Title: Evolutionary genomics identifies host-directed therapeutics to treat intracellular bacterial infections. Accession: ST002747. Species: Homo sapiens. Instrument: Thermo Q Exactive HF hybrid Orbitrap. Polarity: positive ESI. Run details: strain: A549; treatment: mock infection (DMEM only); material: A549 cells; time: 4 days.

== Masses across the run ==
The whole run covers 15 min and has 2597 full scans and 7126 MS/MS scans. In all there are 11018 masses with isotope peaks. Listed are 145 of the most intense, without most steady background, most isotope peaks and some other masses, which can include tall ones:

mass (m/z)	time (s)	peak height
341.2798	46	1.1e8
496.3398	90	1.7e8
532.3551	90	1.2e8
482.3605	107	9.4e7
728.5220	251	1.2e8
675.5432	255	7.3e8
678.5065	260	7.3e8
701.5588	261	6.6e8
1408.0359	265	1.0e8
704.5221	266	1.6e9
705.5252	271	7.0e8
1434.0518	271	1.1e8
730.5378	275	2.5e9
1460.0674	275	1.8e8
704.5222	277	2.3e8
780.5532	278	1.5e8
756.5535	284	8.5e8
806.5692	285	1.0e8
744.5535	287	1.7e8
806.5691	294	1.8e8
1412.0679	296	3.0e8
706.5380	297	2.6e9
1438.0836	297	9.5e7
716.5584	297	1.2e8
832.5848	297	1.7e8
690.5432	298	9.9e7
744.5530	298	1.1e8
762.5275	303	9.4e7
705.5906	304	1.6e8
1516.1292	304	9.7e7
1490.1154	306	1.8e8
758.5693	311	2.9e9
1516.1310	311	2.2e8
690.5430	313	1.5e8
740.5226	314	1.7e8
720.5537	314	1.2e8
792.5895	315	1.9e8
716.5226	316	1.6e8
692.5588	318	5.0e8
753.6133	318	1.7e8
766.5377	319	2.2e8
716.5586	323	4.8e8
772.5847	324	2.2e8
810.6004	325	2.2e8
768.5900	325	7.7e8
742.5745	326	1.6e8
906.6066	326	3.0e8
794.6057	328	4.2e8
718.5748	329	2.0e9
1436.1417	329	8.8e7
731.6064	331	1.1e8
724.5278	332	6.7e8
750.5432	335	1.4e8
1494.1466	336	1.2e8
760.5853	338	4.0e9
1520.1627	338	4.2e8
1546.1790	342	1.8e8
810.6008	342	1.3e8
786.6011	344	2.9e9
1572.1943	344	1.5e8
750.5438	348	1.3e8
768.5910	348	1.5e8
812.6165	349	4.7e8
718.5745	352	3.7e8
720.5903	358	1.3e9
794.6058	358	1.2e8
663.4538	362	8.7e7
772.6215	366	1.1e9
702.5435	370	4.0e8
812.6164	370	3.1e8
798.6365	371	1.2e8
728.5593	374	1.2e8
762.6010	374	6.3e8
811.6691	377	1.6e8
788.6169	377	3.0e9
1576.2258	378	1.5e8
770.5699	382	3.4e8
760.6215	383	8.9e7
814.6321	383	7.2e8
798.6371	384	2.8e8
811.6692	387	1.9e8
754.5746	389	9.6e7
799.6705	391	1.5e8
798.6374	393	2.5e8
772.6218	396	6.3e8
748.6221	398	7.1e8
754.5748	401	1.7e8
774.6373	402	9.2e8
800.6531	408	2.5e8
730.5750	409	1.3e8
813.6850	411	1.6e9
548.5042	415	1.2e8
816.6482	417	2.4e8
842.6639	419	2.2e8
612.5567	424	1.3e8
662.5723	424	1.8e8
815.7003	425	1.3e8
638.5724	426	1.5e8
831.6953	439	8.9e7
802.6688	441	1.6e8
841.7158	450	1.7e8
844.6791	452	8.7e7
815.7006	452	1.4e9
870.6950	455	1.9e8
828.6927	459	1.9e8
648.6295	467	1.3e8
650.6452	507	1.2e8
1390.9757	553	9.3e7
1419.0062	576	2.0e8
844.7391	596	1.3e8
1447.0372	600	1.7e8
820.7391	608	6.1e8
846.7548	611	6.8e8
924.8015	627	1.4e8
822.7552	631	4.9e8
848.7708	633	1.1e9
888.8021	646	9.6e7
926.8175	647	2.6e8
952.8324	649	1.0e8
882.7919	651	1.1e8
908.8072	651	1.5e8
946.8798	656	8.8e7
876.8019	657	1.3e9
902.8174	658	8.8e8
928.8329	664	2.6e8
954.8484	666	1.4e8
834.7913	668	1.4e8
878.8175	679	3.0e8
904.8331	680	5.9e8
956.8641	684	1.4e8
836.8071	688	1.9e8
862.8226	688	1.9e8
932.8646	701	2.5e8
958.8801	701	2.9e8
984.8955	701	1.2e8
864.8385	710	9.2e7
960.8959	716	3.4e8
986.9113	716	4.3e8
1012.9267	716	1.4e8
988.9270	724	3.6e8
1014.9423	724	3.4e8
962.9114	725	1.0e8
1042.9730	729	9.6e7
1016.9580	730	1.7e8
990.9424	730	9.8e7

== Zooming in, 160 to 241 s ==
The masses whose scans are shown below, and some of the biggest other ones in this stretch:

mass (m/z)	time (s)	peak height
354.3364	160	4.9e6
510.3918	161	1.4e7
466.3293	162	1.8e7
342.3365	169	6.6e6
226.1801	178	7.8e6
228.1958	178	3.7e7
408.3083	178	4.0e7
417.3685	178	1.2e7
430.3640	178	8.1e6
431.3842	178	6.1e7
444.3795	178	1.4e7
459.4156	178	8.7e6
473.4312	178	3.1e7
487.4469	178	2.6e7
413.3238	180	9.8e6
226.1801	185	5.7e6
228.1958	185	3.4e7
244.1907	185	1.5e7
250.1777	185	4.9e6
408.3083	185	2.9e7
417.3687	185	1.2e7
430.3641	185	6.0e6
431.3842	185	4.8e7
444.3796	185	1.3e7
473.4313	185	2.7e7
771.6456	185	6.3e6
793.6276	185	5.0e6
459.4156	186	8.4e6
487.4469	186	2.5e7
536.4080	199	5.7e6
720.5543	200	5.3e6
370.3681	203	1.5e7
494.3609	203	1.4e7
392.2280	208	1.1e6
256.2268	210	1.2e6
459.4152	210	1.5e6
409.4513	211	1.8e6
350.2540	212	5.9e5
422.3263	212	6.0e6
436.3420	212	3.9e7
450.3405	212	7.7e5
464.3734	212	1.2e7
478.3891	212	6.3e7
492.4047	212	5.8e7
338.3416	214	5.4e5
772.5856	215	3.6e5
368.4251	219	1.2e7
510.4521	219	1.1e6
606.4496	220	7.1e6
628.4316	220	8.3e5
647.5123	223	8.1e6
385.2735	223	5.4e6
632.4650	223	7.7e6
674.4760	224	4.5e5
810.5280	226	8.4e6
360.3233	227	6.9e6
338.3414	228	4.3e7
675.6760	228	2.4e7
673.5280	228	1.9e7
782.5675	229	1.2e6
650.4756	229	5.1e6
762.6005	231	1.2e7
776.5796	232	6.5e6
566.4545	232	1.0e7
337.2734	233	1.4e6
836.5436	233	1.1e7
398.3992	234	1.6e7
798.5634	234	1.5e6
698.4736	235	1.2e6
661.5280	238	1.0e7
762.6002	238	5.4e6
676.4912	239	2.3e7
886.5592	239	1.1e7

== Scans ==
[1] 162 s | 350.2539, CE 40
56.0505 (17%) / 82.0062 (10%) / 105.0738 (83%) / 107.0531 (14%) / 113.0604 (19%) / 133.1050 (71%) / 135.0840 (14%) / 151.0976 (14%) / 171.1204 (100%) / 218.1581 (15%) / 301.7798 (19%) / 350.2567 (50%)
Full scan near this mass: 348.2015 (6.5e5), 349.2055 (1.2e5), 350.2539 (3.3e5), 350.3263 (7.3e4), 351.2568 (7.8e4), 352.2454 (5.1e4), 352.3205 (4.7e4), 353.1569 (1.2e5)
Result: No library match. No confident formula. Fragments with one fitting formula: 151.0976 C6H15O4+, 113.0604 C6H9O2+.

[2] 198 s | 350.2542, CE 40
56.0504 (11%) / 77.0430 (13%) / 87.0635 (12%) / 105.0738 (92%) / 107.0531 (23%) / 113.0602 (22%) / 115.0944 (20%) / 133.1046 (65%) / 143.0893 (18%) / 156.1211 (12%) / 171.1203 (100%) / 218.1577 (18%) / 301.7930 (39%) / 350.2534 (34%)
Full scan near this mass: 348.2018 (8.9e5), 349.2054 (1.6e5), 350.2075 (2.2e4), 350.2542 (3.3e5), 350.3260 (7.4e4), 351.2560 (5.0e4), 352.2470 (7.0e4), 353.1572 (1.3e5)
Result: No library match. No confident formula. Fragments with one fitting formula: 113.0602 C6H9O2+, 56.0504 C3H6N+.

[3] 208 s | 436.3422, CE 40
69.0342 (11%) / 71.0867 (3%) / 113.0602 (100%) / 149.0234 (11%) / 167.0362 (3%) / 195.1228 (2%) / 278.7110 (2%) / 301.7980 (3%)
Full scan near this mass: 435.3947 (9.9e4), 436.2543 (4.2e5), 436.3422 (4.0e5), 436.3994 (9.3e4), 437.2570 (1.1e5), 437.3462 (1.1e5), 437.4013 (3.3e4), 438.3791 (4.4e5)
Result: C26H46NO4+; most likely C26H42O4 as [M+NH4]+. No structure assigned. Confidence 0.85. The spectrum may be mixed.
Peak assignments: m/z 149.0234 C8H5O3+; m/z 113.0602 C6H9O2+; m/z 69.0342 C4H5O+

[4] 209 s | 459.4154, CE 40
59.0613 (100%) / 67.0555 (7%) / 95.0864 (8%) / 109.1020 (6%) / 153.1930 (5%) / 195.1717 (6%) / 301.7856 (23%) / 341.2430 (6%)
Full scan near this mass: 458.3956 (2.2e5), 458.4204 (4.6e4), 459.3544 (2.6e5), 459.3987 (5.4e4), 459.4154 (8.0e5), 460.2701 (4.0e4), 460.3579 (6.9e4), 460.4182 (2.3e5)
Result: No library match. Ranked ion formulas (unconfirmed): C26H55N2O4+, score 0.28. Fragments with one fitting formula: 109.1020 C8H13+, 95.0864 C7H11+, 59.0613 C2H7N2+.

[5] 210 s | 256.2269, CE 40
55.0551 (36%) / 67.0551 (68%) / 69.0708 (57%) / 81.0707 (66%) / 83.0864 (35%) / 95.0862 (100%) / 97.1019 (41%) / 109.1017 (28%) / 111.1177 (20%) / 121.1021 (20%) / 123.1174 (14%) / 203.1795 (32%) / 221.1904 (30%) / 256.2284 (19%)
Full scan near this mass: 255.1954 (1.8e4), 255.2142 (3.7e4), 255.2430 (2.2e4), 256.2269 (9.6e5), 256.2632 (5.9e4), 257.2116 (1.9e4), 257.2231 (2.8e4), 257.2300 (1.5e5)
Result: Ion formula C15H30NO2+; adduct and structure open. Confidence 1.00.
Peak assignments: m/z 256.2284 precursor; m/z 221.1904 C15H25O+ (loss of H2O + NH3); m/z 123.1174 C9H15+ (loss of C6H15NO2); m/z 121.1021 C9H13+; m/z 111.1177 C8H15+ (loss of C7H15NO2); m/z 109.1017 C8H13+ (loss of C7H17NO2); m/z 97.1019 C7H13+ (loss of C8H17NO2); m/z 95.0862 C7H11+ (loss of C8H19NO2); m/z 83.0864 C6H11+ (loss of C9H19NO2); m/z 81.0707 C6H9+ (loss of C9H21NO2); m/z 69.0708 C5H9+ (loss of C10H21NO2); m/z 67.0551 C5H7+ (loss of C10H23NO2); m/z 55.0551 C4H7+

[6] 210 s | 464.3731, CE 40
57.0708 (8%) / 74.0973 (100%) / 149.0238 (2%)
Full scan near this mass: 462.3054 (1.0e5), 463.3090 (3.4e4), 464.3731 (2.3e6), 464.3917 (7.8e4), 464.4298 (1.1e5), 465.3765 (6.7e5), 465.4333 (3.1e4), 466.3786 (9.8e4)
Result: Tentative composition C28H50NO4+. Confidence 0.78.
Peak assignments: m/z 74.0973 C4H12N+; m/z 57.0708 C4H9+

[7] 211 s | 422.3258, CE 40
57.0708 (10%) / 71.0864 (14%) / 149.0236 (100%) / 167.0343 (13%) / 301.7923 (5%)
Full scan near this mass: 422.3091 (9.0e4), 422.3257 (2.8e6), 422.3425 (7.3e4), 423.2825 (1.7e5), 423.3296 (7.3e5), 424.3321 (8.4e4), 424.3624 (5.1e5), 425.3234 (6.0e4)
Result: C25H44NO4+; most likely C25H40O4 as [M+NH4]+. No structure assigned. Confidence 0.94.
Peak assignments: m/z 167.0343 C8H7O4+; m/z 149.0236 C8H5O3+; m/z 71.0864 C5H11+; m/z 57.0708 C4H9+

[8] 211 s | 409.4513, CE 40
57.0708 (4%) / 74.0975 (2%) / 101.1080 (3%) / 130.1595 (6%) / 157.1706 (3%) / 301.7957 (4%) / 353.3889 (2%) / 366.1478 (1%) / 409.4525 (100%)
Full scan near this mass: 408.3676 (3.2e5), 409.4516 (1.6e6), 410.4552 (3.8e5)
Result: Ion formula C27H57N2+; adduct and structure open. Another ion of the same compound would help confirm this. Confidence 0.95.
Peak assignments: m/z 409.4525 precursor; m/z 157.1706 C9H21N2+; m/z 130.1595 C8H20N+; m/z 101.1080 C5H13N2+; m/z 74.0975 C4H12N+; m/z 57.0708 C4H9+

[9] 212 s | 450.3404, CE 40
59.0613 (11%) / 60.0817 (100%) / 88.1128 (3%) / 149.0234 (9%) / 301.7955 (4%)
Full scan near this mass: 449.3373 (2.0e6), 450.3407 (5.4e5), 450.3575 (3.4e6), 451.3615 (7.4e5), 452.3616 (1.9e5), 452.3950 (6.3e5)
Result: Tentative composition C26H45N2O4+. What was isolated is the M+1 isotope of that ion. Confidence 0.75. The spectrum may be mixed.

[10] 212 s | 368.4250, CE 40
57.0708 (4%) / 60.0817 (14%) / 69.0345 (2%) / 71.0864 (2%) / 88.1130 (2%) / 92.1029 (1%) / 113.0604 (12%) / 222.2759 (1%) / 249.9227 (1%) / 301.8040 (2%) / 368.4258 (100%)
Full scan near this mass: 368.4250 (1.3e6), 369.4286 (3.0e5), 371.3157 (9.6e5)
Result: [M]+ of C25H54N; probably docosyl(trimethyl)azanium, CCCCCCCCCCCCCCCCCCCCCC[N+](C)(C)C or a near isomer. Confidence 0.70. Class: Organonitrogen compounds.
Peak assignments: m/z 368.4258 precursor; m/z 88.1130 C5H14N+; m/z 71.0864 C5H11+; m/z 60.0817 C3H10N+; m/z 57.0708 C4H9+

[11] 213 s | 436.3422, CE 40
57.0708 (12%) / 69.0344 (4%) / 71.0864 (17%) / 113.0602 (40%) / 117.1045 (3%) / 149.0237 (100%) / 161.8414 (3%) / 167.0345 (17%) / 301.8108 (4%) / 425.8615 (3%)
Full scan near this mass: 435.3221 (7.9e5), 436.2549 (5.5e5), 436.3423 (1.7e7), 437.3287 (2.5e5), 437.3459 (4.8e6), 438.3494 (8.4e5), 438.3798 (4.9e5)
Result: Ion formula C26H46NO4+; adduct and structure open. Confidence 1.00. Class: Benzene and substituted derivatives.
Peak assignments: m/z 167.0345 C8H7O4+; m/z 149.0237 C8H5O3+; m/z 113.0602 C6H9O2+; m/z 71.0864 C5H11+; m/z 57.0708 C4H9+

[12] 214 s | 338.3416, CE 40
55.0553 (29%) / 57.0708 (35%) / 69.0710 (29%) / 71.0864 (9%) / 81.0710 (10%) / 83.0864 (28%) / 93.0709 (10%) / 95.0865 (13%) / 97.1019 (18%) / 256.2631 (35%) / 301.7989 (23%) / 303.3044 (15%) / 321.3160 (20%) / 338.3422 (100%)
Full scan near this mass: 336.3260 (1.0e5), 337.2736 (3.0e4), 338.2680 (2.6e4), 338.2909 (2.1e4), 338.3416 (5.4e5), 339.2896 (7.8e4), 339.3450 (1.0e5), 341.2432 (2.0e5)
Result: C22H44NO+; most likely C22H43NO as [M+H]+. No structure assigned. Confidence 0.77.
Peak assignments: m/z 338.3422 precursor; m/z 97.1019 C7H13+; m/z 95.0865 C7H11+; m/z 93.0709 C7H9+; m/z 83.0864 C6H11+; m/z 81.0710 C6H9+; m/z 71.0864 C5H11+; m/z 69.0710 C5H9+; m/z 57.0708 C4H9+; m/z 55.0553 C4H7+

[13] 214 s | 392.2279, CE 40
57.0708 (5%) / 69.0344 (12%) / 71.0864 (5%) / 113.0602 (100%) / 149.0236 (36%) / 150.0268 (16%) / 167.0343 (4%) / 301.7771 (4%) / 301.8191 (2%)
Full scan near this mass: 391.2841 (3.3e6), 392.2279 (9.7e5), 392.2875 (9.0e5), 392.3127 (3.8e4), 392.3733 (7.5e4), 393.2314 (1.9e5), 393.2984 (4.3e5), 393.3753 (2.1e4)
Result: [M+NH4]+ of C18H30O8, probably C=C(C)C(=O)OCCOCCOCCOCCOCCOC(=O)C(=C)C. Confidence 0.71. The spectrum may be mixed.
Ranked candidates for C18H30O8 [M+NH4]+: C=C(C)C(=O)OCCOCCOCCOCCOCCOC(=O)C(=C)C (71%); something else (29%)
Peak assignments: m/z 167.0343 C8H7O4+; m/z 149.0236 C8H5O3+; m/z 113.0602 C6H9O2+; m/z 71.0864 C5H11+; m/z 69.0344 C4H5O+; m/z 57.0708 C4H9+

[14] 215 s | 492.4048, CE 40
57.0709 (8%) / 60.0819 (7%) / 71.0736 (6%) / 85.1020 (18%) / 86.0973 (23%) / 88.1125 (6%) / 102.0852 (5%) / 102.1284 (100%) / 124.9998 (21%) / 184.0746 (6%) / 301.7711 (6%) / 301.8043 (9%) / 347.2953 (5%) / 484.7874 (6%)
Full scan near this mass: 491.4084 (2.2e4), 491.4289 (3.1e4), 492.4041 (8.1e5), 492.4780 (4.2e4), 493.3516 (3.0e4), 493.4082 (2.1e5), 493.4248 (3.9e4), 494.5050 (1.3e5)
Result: Tentative composition C30H54NO4+. A better scan would help confirm this. Confidence 0.80.
Peak assignments: m/z 85.1020 C6H13+; m/z 57.0709 C4H9+

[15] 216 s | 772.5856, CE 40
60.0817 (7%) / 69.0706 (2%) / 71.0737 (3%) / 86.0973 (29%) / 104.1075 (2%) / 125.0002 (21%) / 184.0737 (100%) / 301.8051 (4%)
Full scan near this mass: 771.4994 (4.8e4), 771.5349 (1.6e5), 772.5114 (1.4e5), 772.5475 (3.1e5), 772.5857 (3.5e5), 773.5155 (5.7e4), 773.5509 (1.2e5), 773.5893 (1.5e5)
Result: Tentative composition C43H83NO8P+.
Peak assignments: m/z 184.0737 C5H15NO4P+; m/z 125.0002 C2H6O4P+; m/z 86.0973 C5H12N+; m/z 60.0817 C3H10N+

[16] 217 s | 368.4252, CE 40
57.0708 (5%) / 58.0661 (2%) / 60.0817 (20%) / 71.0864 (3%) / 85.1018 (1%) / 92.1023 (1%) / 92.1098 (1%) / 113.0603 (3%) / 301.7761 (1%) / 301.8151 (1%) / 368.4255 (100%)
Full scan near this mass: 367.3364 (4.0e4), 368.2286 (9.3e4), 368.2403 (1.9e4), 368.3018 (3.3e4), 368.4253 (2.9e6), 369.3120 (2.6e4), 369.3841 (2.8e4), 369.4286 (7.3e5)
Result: Ion formula C25H54N+; adduct and structure open. Confidence 0.99. Class: Organonitrogen compounds.
Peak assignments: m/z 368.4255 precursor; m/z 71.0864 C5H11+; m/z 60.0817 C3H10N+; m/z 58.0661 C3H8N+; m/z 57.0708 C4H9+

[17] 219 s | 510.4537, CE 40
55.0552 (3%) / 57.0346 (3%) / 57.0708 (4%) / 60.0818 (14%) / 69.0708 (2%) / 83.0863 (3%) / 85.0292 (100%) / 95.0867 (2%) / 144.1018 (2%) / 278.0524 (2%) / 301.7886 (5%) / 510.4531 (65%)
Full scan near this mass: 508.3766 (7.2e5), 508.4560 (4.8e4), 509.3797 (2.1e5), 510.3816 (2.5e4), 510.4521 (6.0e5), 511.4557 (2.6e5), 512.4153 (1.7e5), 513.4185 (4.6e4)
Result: Ion formula C31H60NO4+; adduct and structure open. Confidence 0.98. Class: Fatty Acyls.
Peak assignments: m/z 510.4531 precursor; m/z 85.0292 C4H5O2+; m/z 60.0818 C3H10N+

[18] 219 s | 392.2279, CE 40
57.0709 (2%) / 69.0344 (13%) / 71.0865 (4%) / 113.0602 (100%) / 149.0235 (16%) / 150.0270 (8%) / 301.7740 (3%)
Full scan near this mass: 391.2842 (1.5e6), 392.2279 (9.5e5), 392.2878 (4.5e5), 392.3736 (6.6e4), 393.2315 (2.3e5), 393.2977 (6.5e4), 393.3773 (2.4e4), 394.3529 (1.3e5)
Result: [M+NH4]+ of C18H30O8; best candidate, uncertain: C=C(C)C(=O)OCCOCCOCCOCCOCCOC(=O)C(=C)C. Confidence 0.70.
Ranked candidates for C18H30O8 [M+NH4]+: C=C(C)C(=O)OCCOCCOCCOCCOCCOC(=O)C(=C)C (70%); something else (30%)
Peak assignments: m/z 149.0235 C8H5O3+; m/z 113.0602 C6H9O2+; m/z 69.0344 C4H5O+

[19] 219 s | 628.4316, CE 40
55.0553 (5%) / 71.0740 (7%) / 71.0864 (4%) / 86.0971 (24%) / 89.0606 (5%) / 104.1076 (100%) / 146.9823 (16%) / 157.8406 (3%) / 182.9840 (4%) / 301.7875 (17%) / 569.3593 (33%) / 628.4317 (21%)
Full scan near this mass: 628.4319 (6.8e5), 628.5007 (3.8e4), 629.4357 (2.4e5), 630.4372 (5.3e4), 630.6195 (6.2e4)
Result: [M+Na]+ of LPC 24:1, C32H64NO7P. Confidence 0.90.
Peak assignments: m/z 628.4317 precursor; m/z 146.9823 C2H5NaO4P+; m/z 104.1076 C5H14NO+; m/z 86.0971 C5H12N+; m/z 71.0864 C5H11+; m/z 55.0553 C4H7+

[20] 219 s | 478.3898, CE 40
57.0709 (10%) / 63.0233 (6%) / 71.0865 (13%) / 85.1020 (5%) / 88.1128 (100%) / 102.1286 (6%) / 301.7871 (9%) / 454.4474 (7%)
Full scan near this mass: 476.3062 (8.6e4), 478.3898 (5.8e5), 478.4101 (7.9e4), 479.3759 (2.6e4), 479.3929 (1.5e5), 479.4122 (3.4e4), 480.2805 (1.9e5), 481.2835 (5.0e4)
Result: Tentative composition C29H52NO4+. Confidence 0.84.
Peak assignments: m/z 102.1286 C6H16N+; m/z 88.1128 C5H14N+; m/z 85.1020 C6H13+; m/z 71.0865 C5H11+; m/z 63.0233 C5H3+; m/z 57.0709 C4H9+

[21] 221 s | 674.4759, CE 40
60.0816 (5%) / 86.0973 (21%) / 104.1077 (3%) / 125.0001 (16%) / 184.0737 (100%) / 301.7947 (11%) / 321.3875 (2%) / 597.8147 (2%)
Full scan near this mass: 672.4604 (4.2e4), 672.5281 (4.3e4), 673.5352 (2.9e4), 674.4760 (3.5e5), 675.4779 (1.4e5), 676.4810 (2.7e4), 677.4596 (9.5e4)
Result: [M+H]+ of PC 28:2, C36H68NO8P (rule-based lipid annotation).
Peak assignments: m/z 184.0737 C5H15NO4P+; m/z 125.0001 C2H6O4P+; m/z 86.0973 C5H12N+; m/z 60.0816 C3H10N+

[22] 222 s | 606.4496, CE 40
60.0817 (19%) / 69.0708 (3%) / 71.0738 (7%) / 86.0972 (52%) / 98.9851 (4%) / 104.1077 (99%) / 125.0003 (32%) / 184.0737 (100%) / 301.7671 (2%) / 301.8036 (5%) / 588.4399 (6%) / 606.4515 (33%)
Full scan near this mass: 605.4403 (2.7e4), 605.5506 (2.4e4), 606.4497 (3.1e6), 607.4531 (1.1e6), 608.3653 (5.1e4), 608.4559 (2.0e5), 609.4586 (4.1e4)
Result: Appears at about the same time as scan 19, and together they fit one molecule, C32H64NO7P, as [M+Na]+ there and [M+H]+ here. Lipid: LPC 24:1 (C32H64NO7P, [M+H]+).
Peak assignments: m/z 606.4515 precursor; m/z 184.0737 C5H15NO4P+; m/z 125.0003 C2H6O4P+; m/z 104.1077 C5H14NO+; m/z 98.9851 H4O4P+; m/z 86.0972 C5H12N+; m/z 60.0817 C3H10N+

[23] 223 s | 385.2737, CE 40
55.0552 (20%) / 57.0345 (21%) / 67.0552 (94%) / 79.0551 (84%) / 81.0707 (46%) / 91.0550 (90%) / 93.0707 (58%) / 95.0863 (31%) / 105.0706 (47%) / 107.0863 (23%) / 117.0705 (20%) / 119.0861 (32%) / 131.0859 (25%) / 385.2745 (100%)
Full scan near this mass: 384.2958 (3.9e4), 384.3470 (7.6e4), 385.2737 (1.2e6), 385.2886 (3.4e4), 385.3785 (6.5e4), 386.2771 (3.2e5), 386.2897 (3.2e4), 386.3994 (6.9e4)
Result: Ion formula C25H37O3+; adduct and structure open. May be an in-source fragment. Confidence 0.99.
Peak assignments: m/z 385.2745 precursor; m/z 131.0859 C10H11+; m/z 119.0861 C9H11+; m/z 117.0705 C9H9+; m/z 107.0863 C8H11+; m/z 105.0706 C8H9+; m/z 95.0863 C7H11+; m/z 93.0707 C7H9+; m/z 91.0550 C7H7+; m/z 81.0707 C6H9+; m/z 79.0551 C6H7+; m/z 67.0552 C5H7+; m/z 57.0345 C3H5O+; m/z 55.0552 C4H7+

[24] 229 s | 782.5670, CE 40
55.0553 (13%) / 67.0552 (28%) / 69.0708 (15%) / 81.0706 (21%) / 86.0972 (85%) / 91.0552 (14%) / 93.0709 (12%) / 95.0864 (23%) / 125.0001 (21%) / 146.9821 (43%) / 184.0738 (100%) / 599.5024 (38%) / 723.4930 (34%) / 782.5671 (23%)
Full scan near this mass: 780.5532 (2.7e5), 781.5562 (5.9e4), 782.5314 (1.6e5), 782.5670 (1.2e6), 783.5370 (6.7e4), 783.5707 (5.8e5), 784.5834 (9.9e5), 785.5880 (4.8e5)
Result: Ion formula C42H82NNaO8P+; adduct and structure open. Confidence 0.95. Class: Glycerophospholipids.
Peak assignments: m/z 782.5671 precursor; m/z 146.9821 C2H5NaO4P+; m/z 95.0864 C7H11+; m/z 93.0709 C7H9+; m/z 91.0552 C7H7+; m/z 86.0972 C5H12N+; m/z 81.0706 C6H9+; m/z 69.0708 C5H9+; m/z 67.0552 C5H7+; m/z 55.0553 C4H7+

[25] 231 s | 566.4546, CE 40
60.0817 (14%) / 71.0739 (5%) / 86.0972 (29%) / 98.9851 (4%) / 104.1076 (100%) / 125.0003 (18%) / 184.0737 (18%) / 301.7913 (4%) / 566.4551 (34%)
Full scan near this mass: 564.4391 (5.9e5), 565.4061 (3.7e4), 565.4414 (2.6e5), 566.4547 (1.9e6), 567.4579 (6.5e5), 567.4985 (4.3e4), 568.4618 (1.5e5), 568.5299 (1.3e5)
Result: Ion formula C30H65NO6P+; adduct and structure open. Confidence 1.00. Class: Glycerophospholipids.
Peak assignments: m/z 566.4551 precursor; m/z 184.0737 C5H15NO4P+; m/z 125.0003 C2H6O4P+; m/z 104.1076 C5H14NO+; m/z 98.9851 H4O4P+; m/z 86.0972 C5H12N+; m/z 60.0817 C3H10N+

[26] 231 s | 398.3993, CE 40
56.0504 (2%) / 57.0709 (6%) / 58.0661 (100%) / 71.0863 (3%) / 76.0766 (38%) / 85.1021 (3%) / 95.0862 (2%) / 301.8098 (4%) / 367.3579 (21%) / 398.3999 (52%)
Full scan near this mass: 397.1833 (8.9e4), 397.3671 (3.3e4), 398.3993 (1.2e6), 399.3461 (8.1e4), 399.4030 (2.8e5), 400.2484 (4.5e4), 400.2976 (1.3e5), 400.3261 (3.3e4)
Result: C25H52NO2+; most likely C25H51NO2 as [M+H]+. No structure assigned. Confidence 0.99. Class: Fatty Acyls.
Peak assignments: m/z 398.3999 precursor; m/z 76.0766 C3H10NO+; m/z 58.0661 C3H8N+; m/z 57.0709 C4H9+

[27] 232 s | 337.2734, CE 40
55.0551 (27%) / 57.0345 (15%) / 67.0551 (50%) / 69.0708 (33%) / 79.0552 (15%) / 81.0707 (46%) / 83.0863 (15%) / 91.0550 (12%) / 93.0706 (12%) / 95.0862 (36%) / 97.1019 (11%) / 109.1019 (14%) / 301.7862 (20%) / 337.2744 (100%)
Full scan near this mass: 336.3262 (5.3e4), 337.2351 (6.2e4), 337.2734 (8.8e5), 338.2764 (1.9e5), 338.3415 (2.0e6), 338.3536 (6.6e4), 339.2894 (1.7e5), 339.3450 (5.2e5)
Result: Ion formula C21H37O3+; adduct and structure open. Confidence 1.00.
Peak assignments: m/z 337.2744 precursor; m/z 109.1019 C8H13+; m/z 97.1019 C7H13+; m/z 95.0862 C7H11+; m/z 93.0706 C7H9+; m/z 91.0550 C7H7+; m/z 83.0863 C6H11+; m/z 81.0707 C6H9+; m/z 79.0552 C6H7+; m/z 69.0708 C5H9+; m/z 67.0551 C5H7+; m/z 57.0345 C3H5O+; m/z 55.0551 C4H7+

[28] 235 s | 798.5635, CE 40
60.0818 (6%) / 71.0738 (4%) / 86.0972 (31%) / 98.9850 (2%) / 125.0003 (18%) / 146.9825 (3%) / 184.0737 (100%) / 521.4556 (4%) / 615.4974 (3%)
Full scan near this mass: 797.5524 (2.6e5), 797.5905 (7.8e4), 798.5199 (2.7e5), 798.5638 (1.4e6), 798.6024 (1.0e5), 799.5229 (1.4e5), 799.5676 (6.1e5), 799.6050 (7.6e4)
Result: [M+H]+ of PC 36:4;O, C44H80NO9P. Confidence 0.94.
Peak assignments: m/z 184.0737 C5H15NO4P+; m/z 125.0003 C2H6O4P+; m/z 86.0972 C5H12N+; m/z 60.0818 C3H10N+

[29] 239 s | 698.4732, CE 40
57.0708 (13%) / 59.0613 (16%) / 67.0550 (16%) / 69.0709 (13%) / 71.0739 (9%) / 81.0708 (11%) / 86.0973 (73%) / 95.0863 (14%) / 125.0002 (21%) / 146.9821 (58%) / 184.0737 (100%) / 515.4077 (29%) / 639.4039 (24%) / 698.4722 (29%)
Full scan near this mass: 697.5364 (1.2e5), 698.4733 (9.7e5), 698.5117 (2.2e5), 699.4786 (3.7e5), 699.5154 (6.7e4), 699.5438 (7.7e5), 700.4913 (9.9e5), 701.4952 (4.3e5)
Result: Ion formula C36H70NNaO8P+; adduct and structure open. Confidence 0.95. Class: Glycerophospholipids.
Peak assignments: m/z 698.4722 precursor; m/z 639.4039 C33H61NaO8P+ (loss of C3H9N); m/z 146.9821 C2H5NaO4P+; m/z 95.0863 C7H11+; m/z 86.0973 C5H12N+; m/z 81.0708 C6H9+; m/z 69.0709 C5H9+; m/z 67.0550 C5H7+; m/z 57.0708 C4H9+

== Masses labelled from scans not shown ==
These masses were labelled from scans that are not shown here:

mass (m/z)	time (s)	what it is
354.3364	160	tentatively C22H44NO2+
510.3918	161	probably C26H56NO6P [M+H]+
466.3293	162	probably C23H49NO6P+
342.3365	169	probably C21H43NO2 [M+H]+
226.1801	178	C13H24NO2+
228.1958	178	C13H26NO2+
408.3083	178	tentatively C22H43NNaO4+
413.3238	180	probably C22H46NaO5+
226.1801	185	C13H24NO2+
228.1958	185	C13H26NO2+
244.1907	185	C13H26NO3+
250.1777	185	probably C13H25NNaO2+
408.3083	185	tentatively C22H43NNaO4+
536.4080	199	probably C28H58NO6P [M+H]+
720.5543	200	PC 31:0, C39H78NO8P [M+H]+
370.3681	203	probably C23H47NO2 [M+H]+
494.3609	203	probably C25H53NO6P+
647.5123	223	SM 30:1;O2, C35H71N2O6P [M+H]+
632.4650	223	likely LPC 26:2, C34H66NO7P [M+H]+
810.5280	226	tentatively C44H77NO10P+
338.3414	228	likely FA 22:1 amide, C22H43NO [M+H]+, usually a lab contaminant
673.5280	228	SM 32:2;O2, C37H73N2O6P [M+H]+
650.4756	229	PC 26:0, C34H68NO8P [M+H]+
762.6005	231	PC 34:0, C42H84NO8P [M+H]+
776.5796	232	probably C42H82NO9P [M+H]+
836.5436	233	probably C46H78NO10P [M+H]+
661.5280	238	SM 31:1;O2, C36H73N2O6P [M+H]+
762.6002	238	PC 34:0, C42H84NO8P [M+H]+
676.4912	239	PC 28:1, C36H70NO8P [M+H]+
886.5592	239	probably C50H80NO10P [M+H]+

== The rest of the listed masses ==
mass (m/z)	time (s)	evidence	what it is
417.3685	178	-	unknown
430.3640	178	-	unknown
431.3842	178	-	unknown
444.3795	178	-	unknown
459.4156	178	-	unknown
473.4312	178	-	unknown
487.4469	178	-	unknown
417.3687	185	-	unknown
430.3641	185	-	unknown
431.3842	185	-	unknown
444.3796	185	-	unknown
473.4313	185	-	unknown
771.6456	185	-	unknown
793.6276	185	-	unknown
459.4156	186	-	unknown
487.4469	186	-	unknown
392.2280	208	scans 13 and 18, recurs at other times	likely C=C(C)C(=O)OCCOCCOCCOCCOCCOC(=O)C(=C)C, C18H30O8 [M+NH4]+ (the spectrum may be mixed), usually a lab contaminant (perhaps background, or a peak's tail)
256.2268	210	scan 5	C15H30NO2+
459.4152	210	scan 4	unknown
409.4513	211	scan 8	probably C27H57N2+
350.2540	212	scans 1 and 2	unknown
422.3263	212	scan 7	probably C25H40O4 [M+NH4]+
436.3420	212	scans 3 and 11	probably C26H42O4 [M+NH4]+ (the spectrum may be mixed)
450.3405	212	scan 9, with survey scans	probably an isotope peak of 449.3373
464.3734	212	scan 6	tentatively C28H50NO4+
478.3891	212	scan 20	tentatively C29H52NO4+
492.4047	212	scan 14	tentatively C30H54NO4+
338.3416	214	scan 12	probably C22H43NO [M+H]+
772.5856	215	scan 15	tentatively C43H83NO8P+
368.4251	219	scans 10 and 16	likely docosyl(trimethyl)azanium or an isomer, C25H54N [M]+, usually a lab contaminant
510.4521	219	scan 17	C31H60NO4+
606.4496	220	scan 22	LPC 24:1, C32H64NO7P [M+H]+
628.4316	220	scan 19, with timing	probably [M+Na]+ of the molecule that gives 606.4496 (LPC 24:1)
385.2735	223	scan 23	C25H37O3+
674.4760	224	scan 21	PC 28:2, C36H68NO8P [M+H]+
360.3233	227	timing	probably [M+Na]+ of the molecule that gives 338.3414 (likely FA 22:1 amide), usually a lab contaminant
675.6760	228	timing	probably [2M+H]+ of the molecule that gives 338.3414 (likely FA 22:1 amide), usually a lab contaminant
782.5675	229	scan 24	C42H82NNaO8P+
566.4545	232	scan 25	C30H65NO6P+
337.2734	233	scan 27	C21H37O3+
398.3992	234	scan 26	probably C25H51NO2 [M+H]+
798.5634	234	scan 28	PC 36:4;O, C44H80NO9P [M+H]+
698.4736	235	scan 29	C36H70NNaO8P+

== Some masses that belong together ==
- At 220 s, 2 masses probably come from one molecule, LPC 24:1 (C32H64NO7P): 606.4496 [M+H]+ and 628.4316 [M+Na]+.
- At 228 s, 3 masses probably come from one molecule, likely FA 22:1 amide (C22H43NO), usually a lab contaminant: 338.3414 [M+H]+, 360.3233 [M+Na]+ and 675.6760 [2M+H]+.